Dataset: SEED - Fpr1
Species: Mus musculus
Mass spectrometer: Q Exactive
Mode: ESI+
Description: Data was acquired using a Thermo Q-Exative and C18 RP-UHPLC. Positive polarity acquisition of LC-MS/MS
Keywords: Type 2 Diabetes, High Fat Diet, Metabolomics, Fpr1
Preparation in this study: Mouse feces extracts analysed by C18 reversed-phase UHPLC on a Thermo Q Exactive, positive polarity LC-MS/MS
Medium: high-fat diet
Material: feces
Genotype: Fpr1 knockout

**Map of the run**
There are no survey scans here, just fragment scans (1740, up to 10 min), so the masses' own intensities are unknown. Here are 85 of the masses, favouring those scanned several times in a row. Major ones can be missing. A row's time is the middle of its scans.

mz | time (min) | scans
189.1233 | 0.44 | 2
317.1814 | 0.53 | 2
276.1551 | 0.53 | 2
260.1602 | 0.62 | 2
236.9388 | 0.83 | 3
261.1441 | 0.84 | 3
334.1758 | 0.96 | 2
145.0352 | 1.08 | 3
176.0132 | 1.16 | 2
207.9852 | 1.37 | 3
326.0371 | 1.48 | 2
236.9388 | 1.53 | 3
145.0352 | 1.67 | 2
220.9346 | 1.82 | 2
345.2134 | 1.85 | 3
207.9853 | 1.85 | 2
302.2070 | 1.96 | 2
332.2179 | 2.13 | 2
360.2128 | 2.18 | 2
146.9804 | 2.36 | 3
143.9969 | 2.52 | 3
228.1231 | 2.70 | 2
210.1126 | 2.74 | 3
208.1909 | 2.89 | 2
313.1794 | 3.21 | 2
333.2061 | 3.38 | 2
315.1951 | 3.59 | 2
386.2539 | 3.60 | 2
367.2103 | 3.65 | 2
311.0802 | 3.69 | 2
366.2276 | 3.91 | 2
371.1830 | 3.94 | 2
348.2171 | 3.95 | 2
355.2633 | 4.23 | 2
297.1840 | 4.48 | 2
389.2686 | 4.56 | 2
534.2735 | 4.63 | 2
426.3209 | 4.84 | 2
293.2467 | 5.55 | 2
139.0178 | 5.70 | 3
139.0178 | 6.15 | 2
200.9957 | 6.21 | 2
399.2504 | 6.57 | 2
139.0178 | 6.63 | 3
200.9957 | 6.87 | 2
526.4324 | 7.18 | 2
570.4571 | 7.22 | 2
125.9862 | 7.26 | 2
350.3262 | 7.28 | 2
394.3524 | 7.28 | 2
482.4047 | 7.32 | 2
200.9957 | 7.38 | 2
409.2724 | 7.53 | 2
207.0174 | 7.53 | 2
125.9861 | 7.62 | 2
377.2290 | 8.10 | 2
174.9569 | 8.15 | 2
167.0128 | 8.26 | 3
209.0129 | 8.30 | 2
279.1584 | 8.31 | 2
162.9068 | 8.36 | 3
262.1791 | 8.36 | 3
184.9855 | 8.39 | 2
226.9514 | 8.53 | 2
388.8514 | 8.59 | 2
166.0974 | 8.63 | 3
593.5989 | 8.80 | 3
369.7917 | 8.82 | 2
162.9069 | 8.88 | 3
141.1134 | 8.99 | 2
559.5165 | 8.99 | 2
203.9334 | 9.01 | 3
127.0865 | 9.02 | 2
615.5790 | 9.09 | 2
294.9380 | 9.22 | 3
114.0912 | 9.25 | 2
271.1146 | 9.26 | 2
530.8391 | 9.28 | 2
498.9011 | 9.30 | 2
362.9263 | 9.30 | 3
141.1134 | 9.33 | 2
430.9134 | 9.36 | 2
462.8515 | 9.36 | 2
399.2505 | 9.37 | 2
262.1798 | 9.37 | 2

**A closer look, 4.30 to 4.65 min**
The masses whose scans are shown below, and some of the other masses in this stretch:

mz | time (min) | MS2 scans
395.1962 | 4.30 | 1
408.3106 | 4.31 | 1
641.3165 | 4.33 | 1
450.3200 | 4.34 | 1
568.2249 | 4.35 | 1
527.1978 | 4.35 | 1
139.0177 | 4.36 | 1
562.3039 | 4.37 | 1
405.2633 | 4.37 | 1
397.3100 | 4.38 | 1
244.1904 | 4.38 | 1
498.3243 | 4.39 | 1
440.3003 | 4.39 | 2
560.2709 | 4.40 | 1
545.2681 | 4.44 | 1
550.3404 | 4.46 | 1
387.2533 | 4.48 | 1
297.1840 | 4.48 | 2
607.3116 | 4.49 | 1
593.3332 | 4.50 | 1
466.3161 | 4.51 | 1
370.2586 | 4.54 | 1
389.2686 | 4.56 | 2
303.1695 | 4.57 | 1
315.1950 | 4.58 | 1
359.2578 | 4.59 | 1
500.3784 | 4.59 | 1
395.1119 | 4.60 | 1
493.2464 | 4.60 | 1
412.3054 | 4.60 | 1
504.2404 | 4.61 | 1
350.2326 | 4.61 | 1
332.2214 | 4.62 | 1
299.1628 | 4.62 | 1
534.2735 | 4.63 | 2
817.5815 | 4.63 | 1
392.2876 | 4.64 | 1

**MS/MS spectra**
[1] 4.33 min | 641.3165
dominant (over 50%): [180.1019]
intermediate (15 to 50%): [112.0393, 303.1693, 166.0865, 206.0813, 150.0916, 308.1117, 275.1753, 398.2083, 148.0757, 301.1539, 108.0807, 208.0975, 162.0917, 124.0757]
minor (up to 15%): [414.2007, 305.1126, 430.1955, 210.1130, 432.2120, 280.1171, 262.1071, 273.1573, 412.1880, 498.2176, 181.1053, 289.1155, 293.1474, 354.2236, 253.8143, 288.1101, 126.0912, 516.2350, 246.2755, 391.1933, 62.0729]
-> Best ion formula, uncertain: C33H45N4O9+. This ion alone may not settle the call.
Peaks:
108.0807: C7H10N+
112.0393: C5H6NO2+
124.0757: C7H10NO+
148.0757: C9H10NO+
150.0916: C9H12NO+
162.0917: C10H12NO+
166.0865: C9H12NO2+
180.1019: C10H14NO2+
206.0813: C11H12NO3+
208.0975: C11H14NO3+
210.1130: C11H16NO3+
262.1071: C14H16NO4+
275.1753: C16H23N2O2+
280.1171: C14H18NO5+
301.1539: C17H21N2O3+
303.1693: C17H23N2O3+
305.1126: C15H17N2O5+
398.2083: C22H28N3O4+
414.2007: C22H28N3O5+
430.1955: C19H30N2O9+•
432.2120: C22H30N3O6+

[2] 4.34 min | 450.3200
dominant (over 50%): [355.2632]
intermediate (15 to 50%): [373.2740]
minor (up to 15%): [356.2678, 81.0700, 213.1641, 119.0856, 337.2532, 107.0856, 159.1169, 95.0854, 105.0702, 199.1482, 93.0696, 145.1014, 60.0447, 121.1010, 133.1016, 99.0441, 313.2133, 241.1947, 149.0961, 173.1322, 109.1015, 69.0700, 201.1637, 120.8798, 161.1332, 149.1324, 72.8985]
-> Best ion formula, uncertain: C26H44NO5+.
Peaks:
81.0700: C6H9+
95.0854: C7H11+
107.0856: C8H11+
119.0856: C9H11+
159.1169: C12H15+
213.1641: C16H21+
337.2532: C24H33O+
355.2632: C24H35O2+
373.2740: C24H37O3+

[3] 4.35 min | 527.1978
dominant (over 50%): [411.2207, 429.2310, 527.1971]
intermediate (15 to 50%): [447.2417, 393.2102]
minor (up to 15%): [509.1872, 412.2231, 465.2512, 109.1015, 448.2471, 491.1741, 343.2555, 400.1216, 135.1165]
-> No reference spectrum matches. Formula: undetermined. Precursor loses H2O to 509.1872, SO3 to 447.2417.

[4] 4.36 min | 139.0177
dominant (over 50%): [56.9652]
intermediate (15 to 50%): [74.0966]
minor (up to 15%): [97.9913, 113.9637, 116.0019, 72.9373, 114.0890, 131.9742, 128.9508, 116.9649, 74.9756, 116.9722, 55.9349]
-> Likely inorganic or metal-containing ion.

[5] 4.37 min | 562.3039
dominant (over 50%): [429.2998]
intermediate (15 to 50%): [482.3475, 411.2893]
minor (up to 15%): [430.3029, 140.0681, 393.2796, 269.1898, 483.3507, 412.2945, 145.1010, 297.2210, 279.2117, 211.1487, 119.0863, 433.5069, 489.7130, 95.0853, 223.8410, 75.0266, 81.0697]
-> Composition C27H48NO9S+; not identified further. A better scan would help confirm this.

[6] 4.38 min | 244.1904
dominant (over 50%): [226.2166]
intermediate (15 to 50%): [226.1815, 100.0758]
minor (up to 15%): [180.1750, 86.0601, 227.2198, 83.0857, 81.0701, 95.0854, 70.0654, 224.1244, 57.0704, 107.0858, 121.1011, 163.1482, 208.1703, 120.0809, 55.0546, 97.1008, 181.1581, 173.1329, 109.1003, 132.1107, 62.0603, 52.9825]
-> Ion C13H26NO3+, likely [M+H]+ of C13H25NO3; structure open.

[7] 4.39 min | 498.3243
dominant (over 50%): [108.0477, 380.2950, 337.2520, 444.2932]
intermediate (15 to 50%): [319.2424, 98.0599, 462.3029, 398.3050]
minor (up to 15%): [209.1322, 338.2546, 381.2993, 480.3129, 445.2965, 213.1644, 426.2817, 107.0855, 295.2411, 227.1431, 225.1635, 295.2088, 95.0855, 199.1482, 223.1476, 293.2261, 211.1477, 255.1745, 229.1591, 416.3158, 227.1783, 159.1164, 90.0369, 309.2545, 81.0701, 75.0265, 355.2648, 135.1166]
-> Tentatively CC(CCC(=O)NCCS(C)=O)C1CCC2C3C(O)CC4CC(O)CCC4(C)C3CC(O)C12C (C27H47NO5S, [M+H]+). Likely class: Steroids and steroid derivatives.
Possible structures for C27H47NO5S [M+H]+ (probability):
CC(CCC(=O)NCCS(C)=O)C1CCC2C3C(O)CC4CC(O)CCC4(C)C3CC(O)C12C, p=0.57
not listed, p=0.43
Peaks:
98.0599: C5H8NO+
107.0855: C8H11+
108.0477: C3H10NOS+
209.1322: C16H17+
213.1644: C16H21+
225.1635: C17H21+
227.1431: C16H19O+
295.2088: C18H31OS+
319.2424: C24H31+
337.2520: C24H33O+
380.2950: C26H38NO+
398.3050: C26H40NO2+
426.2817: C27H40NOS+
444.2932: C27H42NO2S+
462.3029: C27H44NO3S+
480.3129: C27H46NO4S+

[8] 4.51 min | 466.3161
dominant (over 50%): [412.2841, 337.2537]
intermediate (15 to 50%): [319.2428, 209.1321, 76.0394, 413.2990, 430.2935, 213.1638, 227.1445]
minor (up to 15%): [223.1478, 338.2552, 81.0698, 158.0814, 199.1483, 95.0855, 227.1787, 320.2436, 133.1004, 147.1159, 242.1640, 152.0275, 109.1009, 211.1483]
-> Level 3: C26H43NO6 | [M+H]+ | glycocholic acid or isomer | CC(CCC(=O)NCC(=O)O)C1CCC2C3C(O)CC4CC(O)CCC4(C)C3CC(O)C12C.
Peaks:
76.0394: C2H6NO2+
158.0814: C7H12NO3+
199.1483: C15H19+
209.1321: C16H17+
213.1638: C16H21+
227.1787: C17H23+
319.2428: C24H31+
337.2537: C24H33O+
412.2841: C26H38NO3+
430.2935: C26H40NO4+

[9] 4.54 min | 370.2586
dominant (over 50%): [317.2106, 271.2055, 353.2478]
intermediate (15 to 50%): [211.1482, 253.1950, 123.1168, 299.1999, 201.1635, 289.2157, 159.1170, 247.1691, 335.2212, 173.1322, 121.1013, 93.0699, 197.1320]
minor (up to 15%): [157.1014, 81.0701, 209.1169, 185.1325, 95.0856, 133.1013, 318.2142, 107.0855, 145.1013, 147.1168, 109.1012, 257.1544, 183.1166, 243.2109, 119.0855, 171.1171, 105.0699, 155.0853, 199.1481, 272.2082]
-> Ion C20H36NO5+, likely [M+NH4]+ of C20H32O5; structure open.
Peaks:
81.0701: C6H9+
93.0699: C7H9+
95.0856: C7H11+
105.0699: C8H9+
107.0855: C8H11+
109.1012: C8H13+
119.0855: C9H11+
121.1013: C9H13+
123.1168: C9H15+
133.1013: C10H13+
145.1013: C11H13+
147.1168: C11H15+
155.0853: C12H11+
157.1014: C12H13+
159.1170: C12H15+
171.1171: C13H15+
173.1322: C13H17+
183.1166: C14H15+
185.1325: C14H17+
197.1320: C15H17+
199.1481: C15H19+
201.1635: C15H21+
209.1169: C12H17O3+
243.2109: C18H27+
253.1950: C19H25+
257.1544: C17H21O2+
271.2055: C19H27O+
289.2157: C19H29O2+
299.1999: C20H27O2+
317.2106: C20H29O3+
335.2212: C20H31O4+

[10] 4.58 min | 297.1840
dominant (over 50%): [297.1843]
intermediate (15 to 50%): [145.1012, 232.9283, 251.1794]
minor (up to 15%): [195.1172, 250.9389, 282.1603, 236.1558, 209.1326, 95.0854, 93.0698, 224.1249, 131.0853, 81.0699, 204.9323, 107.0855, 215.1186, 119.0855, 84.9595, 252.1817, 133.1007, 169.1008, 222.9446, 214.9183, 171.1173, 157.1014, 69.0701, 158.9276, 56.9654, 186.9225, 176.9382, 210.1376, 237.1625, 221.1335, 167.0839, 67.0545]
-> Composition C20H25O2+; not identified further.
Peaks:
69.0701: C5H9+
81.0699: C6H9+
93.0698: C7H9+
95.0854: C7H11+
107.0855: C8H11+
119.0855: C9H11+
131.0853: C10H11+
133.1007: C10H13+
145.1012: C11H13+
157.1014: C12H13+
169.1008: C13H13+
171.1173: C13H15+
195.1172: C15H15+
209.1326: C16H17+
236.1558: C18H20+•
251.1794: C19H23+
297.1843: precursor

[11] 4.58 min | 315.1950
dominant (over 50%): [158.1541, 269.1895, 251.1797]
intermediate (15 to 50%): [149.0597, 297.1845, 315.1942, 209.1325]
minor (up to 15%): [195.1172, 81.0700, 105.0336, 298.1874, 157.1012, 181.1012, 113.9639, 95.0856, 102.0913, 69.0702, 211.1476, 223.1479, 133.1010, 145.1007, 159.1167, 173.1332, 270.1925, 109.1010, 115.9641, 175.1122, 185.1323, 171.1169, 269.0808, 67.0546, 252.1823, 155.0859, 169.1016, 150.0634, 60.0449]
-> Composition C20H27O3+; not identified further.
Possible structures for C20H28O4 [M+H-H2O]+ (probability):
CC(C)(O)c1ccc2c(c1)C(O)CC1C(C)(C(=O)O)CCCC21C, p=0.25
1beta,7beta-Dihydroxydehydroabietic acid, CC(C)c1ccc2c(c1)C(O)CC1C(C)(C(=O)O)CCC(O)C21C, p=0.04
not listed, p=0.71
Peaks:
69.0702: C5H9+
81.0700: C6H9+
95.0856: C7H11+
105.0336: C7H5O+
109.1010: C8H13+
133.1010: C10H13+
145.1007: C11H13+
149.0597: C9H9O2+
157.1012: C12H13+
159.1167: C12H15+
173.1332: C13H17+
181.1012: C14H13+
195.1172: C15H15+
209.1325: C16H17+
211.1476: C16H19+
223.1479: C17H19+
251.1797: C19H23+
269.1895: C19H25O+
297.1845: C20H25O2+
315.1942: precursor

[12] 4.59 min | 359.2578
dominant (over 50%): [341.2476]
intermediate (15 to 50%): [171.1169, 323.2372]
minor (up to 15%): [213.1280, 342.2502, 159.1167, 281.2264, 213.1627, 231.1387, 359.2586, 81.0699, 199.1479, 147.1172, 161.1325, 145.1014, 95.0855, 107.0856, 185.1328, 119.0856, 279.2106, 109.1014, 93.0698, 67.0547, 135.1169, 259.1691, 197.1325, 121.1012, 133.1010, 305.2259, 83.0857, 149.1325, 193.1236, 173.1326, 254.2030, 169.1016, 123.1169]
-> Composition C23H35O3+; not identified further. Likely class: Steroids and steroid derivatives.
Peaks:
67.0547: C5H7+
81.0699: C6H9+
83.0857: C6H11+
93.0698: C7H9+
95.0855: C7H11+
107.0856: C8H11+
109.1014: C8H13+
119.0856: C9H11+
121.1012: C9H13+
133.1010: C10H13+
135.1169: C10H15+
145.1014: C11H13+
147.1172: C11H15+
149.1325: C11H17+
159.1167: C12H15+
161.1325: C12H17+
171.1169: C13H15+
185.1328: C14H17+
197.1325: C15H17+
199.1479: C15H19+
213.1280: C15H17O+
231.1387: C15H19O2+
259.1691: C17H23O2+
279.2106: C21H27+
281.2264: C21H29+
305.2259: C23H29+
323.2372: C23H31O+
341.2476: C23H33O2+
359.2586: precursor

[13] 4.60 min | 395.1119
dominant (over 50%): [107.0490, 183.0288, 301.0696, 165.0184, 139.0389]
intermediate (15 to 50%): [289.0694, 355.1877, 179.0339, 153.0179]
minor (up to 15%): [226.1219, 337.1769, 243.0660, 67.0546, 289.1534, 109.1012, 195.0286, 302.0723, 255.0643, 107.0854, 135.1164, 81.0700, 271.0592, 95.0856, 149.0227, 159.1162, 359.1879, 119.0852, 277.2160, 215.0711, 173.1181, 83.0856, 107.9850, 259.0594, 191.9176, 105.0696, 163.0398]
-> Ion C22H19O7+, likely [M+H]+ of C22H18O7; structure open.
Possible structures for C22H18O7 [M+H]+ (probability):
O=C1c2c(O)cc(O)c(Cc3ccccc3O)c2OC(c2ccc(O)cc2)C1O (in silico), p=0.11
Gericudranin E, O=C1c2c(cc(O)c(Cc3ccc(O)cc3)c2O)OC(c2ccc(O)cc2)C1O, p=0.04
O=C1c2c(cc(O)c(Cc3ccccc3O)c2O)OC(c2ccc(O)cc2)C1O (in silico), p=0.03
not listed, p=0.82
Peaks:
67.0546: C5H7+
81.0700: C6H9+
83.0856: C6H11+
95.0856: C7H11+
107.0490: C7H7O+
107.0854: C8H11+
119.0852: C9H11+
139.0389: C7H7O3+
149.0227: C8H5O3+
153.0179: C7H5O4+
165.0184: C8H5O4+
179.0339: C9H7O4+
183.0288: C8H7O5+
195.0286: C9H7O5+
215.0711: C13H11O3+
243.0660: C14H11O4+
255.0643: C15H11O4+
271.0592: C15H11O5+
301.0696: C16H13O6+

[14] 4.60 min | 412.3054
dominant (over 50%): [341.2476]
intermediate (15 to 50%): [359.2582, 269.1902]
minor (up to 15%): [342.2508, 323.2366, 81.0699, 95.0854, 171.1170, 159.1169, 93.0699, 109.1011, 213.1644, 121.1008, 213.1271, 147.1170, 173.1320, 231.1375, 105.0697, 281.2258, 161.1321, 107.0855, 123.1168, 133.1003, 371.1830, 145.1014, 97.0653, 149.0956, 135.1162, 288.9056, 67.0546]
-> Tentatively Norcholic acid, CC(CC(=O)O)C1CCC2C3C(O)CC4CC(O)CCC4(C)C3CC(O)C12C (C23H38O5, [M+NH4]+). Likely class: Steroids and steroid derivatives.
Possible structures for C23H38O5 [M+NH4]+ (probability):
Norcholic acid, CC(CC(=O)O)C1CCC2C3C(O)CC4CC(O)CCC4(C)C3CC(O)C12C, p=0.52
CC(CCC(=O)O)C1CCC2C1C(O)CC1C2C(O)CC2CC(O)CCC21C, p=0.08
CC(CCC(=O)O)C1CCC2C3C(O)CC4CC(O)CCC4C3CC(O)C12C, p=0.05
Noravicholic acid, CC(CC(=O)O)C1C(O)CC2C3C(O)CC4CC(O)CCC4(C)C3CCC21C, p=0.04
CC(CCC(=O)O)C1C(O)CC2C1CCC1C2C(O)CC2CC(O)CCC21C, p=0.04
not listed, p=0.27
Peaks:
81.0699: C6H9+
93.0699: C7H9+
95.0854: C7H11+
109.1011: C8H13+
121.1008: C9H13+
147.1170: C11H15+
159.1169: C12H15+
171.1170: C13H15+
213.1271: C15H17O+
213.1644: C16H21+
323.2366: C23H31O+
341.2476: C23H33O2+
359.2582: C23H35O3+

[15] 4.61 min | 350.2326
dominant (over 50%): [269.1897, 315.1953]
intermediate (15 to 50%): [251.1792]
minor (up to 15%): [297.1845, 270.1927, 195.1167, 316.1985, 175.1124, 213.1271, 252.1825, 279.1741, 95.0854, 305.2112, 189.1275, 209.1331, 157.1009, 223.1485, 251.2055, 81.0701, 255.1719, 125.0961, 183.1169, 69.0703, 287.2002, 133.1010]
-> [M+NH4]+ of C20H28O4; a weak lead is CC(C)(O)c1ccc2c(c1)C(O)CC1C(C)(C(=O)O)CCCC21C or something close to it.
Possible structures for C20H28O4 [M+NH4]+ (probability):
CC(C)(O)c1ccc2c(c1)C(O)CC1C(C)(C(=O)O)CCCC21C, p=0.28
CC(CO)c1ccc2c(c1)C(O)CC1C(C)(C(=O)O)CCCC21C, p=0.12
1beta,7beta-Dihydroxydehydroabietic acid, CC(C)c1ccc2c(c1)C(O)CC1C(C)(C(=O)O)CCC(O)C21C, p=0.05
CC(C)(O)c1ccc2c(c1)CCC1C(C)(C(=O)O)CCC(O)C21C, p=0.03
CC(O)(CO)c1ccc2c(c1)CCC1C(C)(C(=O)O)CCCC21C, p=0.03
not listed, p=0.49
Peaks:
175.1124: C12H15O+
251.1792: C19H23+
269.1897: C19H25O+
279.1741: C20H23O+
297.1845: C20H25O2+
315.1953: C20H27O3+

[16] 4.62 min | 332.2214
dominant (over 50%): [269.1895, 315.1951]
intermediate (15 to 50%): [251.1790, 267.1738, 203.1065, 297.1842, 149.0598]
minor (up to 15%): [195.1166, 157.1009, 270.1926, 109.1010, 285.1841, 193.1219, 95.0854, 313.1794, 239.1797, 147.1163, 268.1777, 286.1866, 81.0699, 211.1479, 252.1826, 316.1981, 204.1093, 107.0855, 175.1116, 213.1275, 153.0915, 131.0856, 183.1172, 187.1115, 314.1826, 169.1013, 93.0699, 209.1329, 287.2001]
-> Composition C20H30NO3+; not identified further.
Peaks:
81.0699: C6H9+
93.0699: C7H9+
95.0854: C7H11+
107.0855: C8H11+
109.1010: C8H13+
131.0856: C10H11+
147.1163: C11H15+
149.0598: C9H9O2+
153.0915: C9H13O2+
157.1009: C12H13+
169.1013: C13H13+
175.1116: C12H15O+
183.1172: C14H15+
187.1115: C13H15O+
193.1219: C12H17O2+
203.1065: C13H15O2+
211.1479: C16H19+
213.1275: C15H17O+
239.1797: C18H23+
251.1790: C19H23+
267.1738: C19H23O+
269.1895: C19H25O+
285.1841: C19H25O2+
287.2001: C19H27O2+
297.1842: C20H25O2+
315.1951: C20H27O3+

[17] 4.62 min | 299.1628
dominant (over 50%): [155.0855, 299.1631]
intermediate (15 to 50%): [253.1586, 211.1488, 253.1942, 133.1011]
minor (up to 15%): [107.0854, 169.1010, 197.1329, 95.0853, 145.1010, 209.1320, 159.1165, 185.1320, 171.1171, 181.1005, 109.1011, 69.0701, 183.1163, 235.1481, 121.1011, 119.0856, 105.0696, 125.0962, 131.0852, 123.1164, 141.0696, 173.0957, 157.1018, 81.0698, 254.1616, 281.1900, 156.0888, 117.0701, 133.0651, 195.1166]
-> Composition C19H23O3+; not identified further.
Possible structures for C19H22O3 [M+H]+ (probability):
CC(=O)c1ccc2c(c1)C1C(=O)OCC3(C)CCCC2(C)C13, p=0.07
CC(C)c1ccc2c(c1)C(=O)CC1C3(C)CCCC21OC3=O, p=0.04
not listed, p=0.89
Peaks:
69.0701: C5H9+
95.0853: C7H11+
107.0854: C8H11+
109.1011: C8H13+
119.0856: C9H11+
121.1011: C9H13+
133.1011: C10H13+
145.1010: C11H13+
155.0855: C12H11+
159.1165: C12H15+
169.1010: C13H13+
171.1171: C13H15+
181.1005: C14H13+
183.1163: C14H15+
185.1320: C14H17+
197.1329: C15H17+
209.1320: C16H17+
211.1488: C16H19+
235.1481: C18H19+
253.1586: C18H21O+
299.1631: precursor

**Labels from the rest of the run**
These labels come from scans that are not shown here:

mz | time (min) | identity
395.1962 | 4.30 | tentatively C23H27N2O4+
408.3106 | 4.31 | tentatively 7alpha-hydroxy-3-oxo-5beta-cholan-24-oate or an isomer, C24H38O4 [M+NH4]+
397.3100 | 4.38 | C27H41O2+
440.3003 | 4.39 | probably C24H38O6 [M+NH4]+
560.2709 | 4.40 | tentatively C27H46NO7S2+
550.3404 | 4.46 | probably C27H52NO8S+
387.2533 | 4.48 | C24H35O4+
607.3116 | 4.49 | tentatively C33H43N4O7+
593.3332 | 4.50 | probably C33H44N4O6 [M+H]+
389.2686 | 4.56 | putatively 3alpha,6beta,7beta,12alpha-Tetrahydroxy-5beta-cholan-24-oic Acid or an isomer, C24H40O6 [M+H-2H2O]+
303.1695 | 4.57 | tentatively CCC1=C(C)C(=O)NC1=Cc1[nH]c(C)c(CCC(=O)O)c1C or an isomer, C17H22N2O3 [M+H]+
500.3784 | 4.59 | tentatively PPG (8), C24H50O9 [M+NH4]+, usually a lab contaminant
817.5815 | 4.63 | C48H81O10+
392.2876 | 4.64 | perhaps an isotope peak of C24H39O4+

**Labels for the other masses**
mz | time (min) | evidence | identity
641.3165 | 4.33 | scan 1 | tentatively C33H45N4O9+
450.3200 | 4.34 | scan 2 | tentatively C26H44NO5+
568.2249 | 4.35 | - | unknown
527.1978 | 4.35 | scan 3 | unknown
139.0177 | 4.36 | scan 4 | probably an inorganic or metal-containing ion
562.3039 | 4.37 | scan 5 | probably C27H48NO9S+
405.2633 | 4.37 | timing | probably [M+H-H2O]+ of the molecule that gives 440.3003 (C24H38O6)
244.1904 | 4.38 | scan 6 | probably C13H25NO3 [M+H]+
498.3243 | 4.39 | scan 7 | tentatively CC(CCC(=O)NCCS(C)=O)C1CCC2C3C(O)CC4CC(O)CCC4(C)C3CC(O)C12C, C27H47NO5S [M+H]+
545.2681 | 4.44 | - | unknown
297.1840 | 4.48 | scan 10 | C20H25O2+
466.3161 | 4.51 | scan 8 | tentatively glycocholic acid or an isomer, C26H43NO6 [M+H]+
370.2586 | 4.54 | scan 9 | probably C20H32O5 [M+NH4]+
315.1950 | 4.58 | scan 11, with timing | probably [M+H-H2O]+ of the molecule that gives 350.2326 (C20H28O4)
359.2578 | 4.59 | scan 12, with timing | probably [M+H-2H2O]+ of the molecule that gives 412.3054 (tentatively Norcholic acid)
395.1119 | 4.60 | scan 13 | probably C22H18O7 [M+H]+
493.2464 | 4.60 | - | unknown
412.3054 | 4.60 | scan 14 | tentatively Norcholic acid, C23H38O5 [M+NH4]+
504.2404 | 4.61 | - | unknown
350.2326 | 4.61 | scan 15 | tentatively CC(C)(O)c1ccc2c(c1)C(O)CC1C(C)(C(=O)O)CCCC21C or an isomer, C20H28O4 [M+NH4]+
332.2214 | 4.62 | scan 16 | C20H30NO3+
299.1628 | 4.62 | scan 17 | C19H23O3+
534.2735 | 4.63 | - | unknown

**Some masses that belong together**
- At 4.39 min, 2 masses probably come from one molecule, C24H38O6: 440.3003 [M+NH4]+ and 405.2633 [M+H-H2O]+.
- At 4.60 min, 2 masses probably come from one molecule, tentatively Norcholic acid (C23H38O5): 412.3054 [M+NH4]+ and 359.2578 [M+H-2H2O]+.
- At 4.61 min, 2 masses probably come from one molecule, tentatively CC(C)(O)c1ccc2c(c1)C(O)CC1C(C)(C(=O)O)CCCC21C or an isomer (C20H28O4): 350.2326 [M+NH4]+ and 315.1950 [M+H-H2O]+.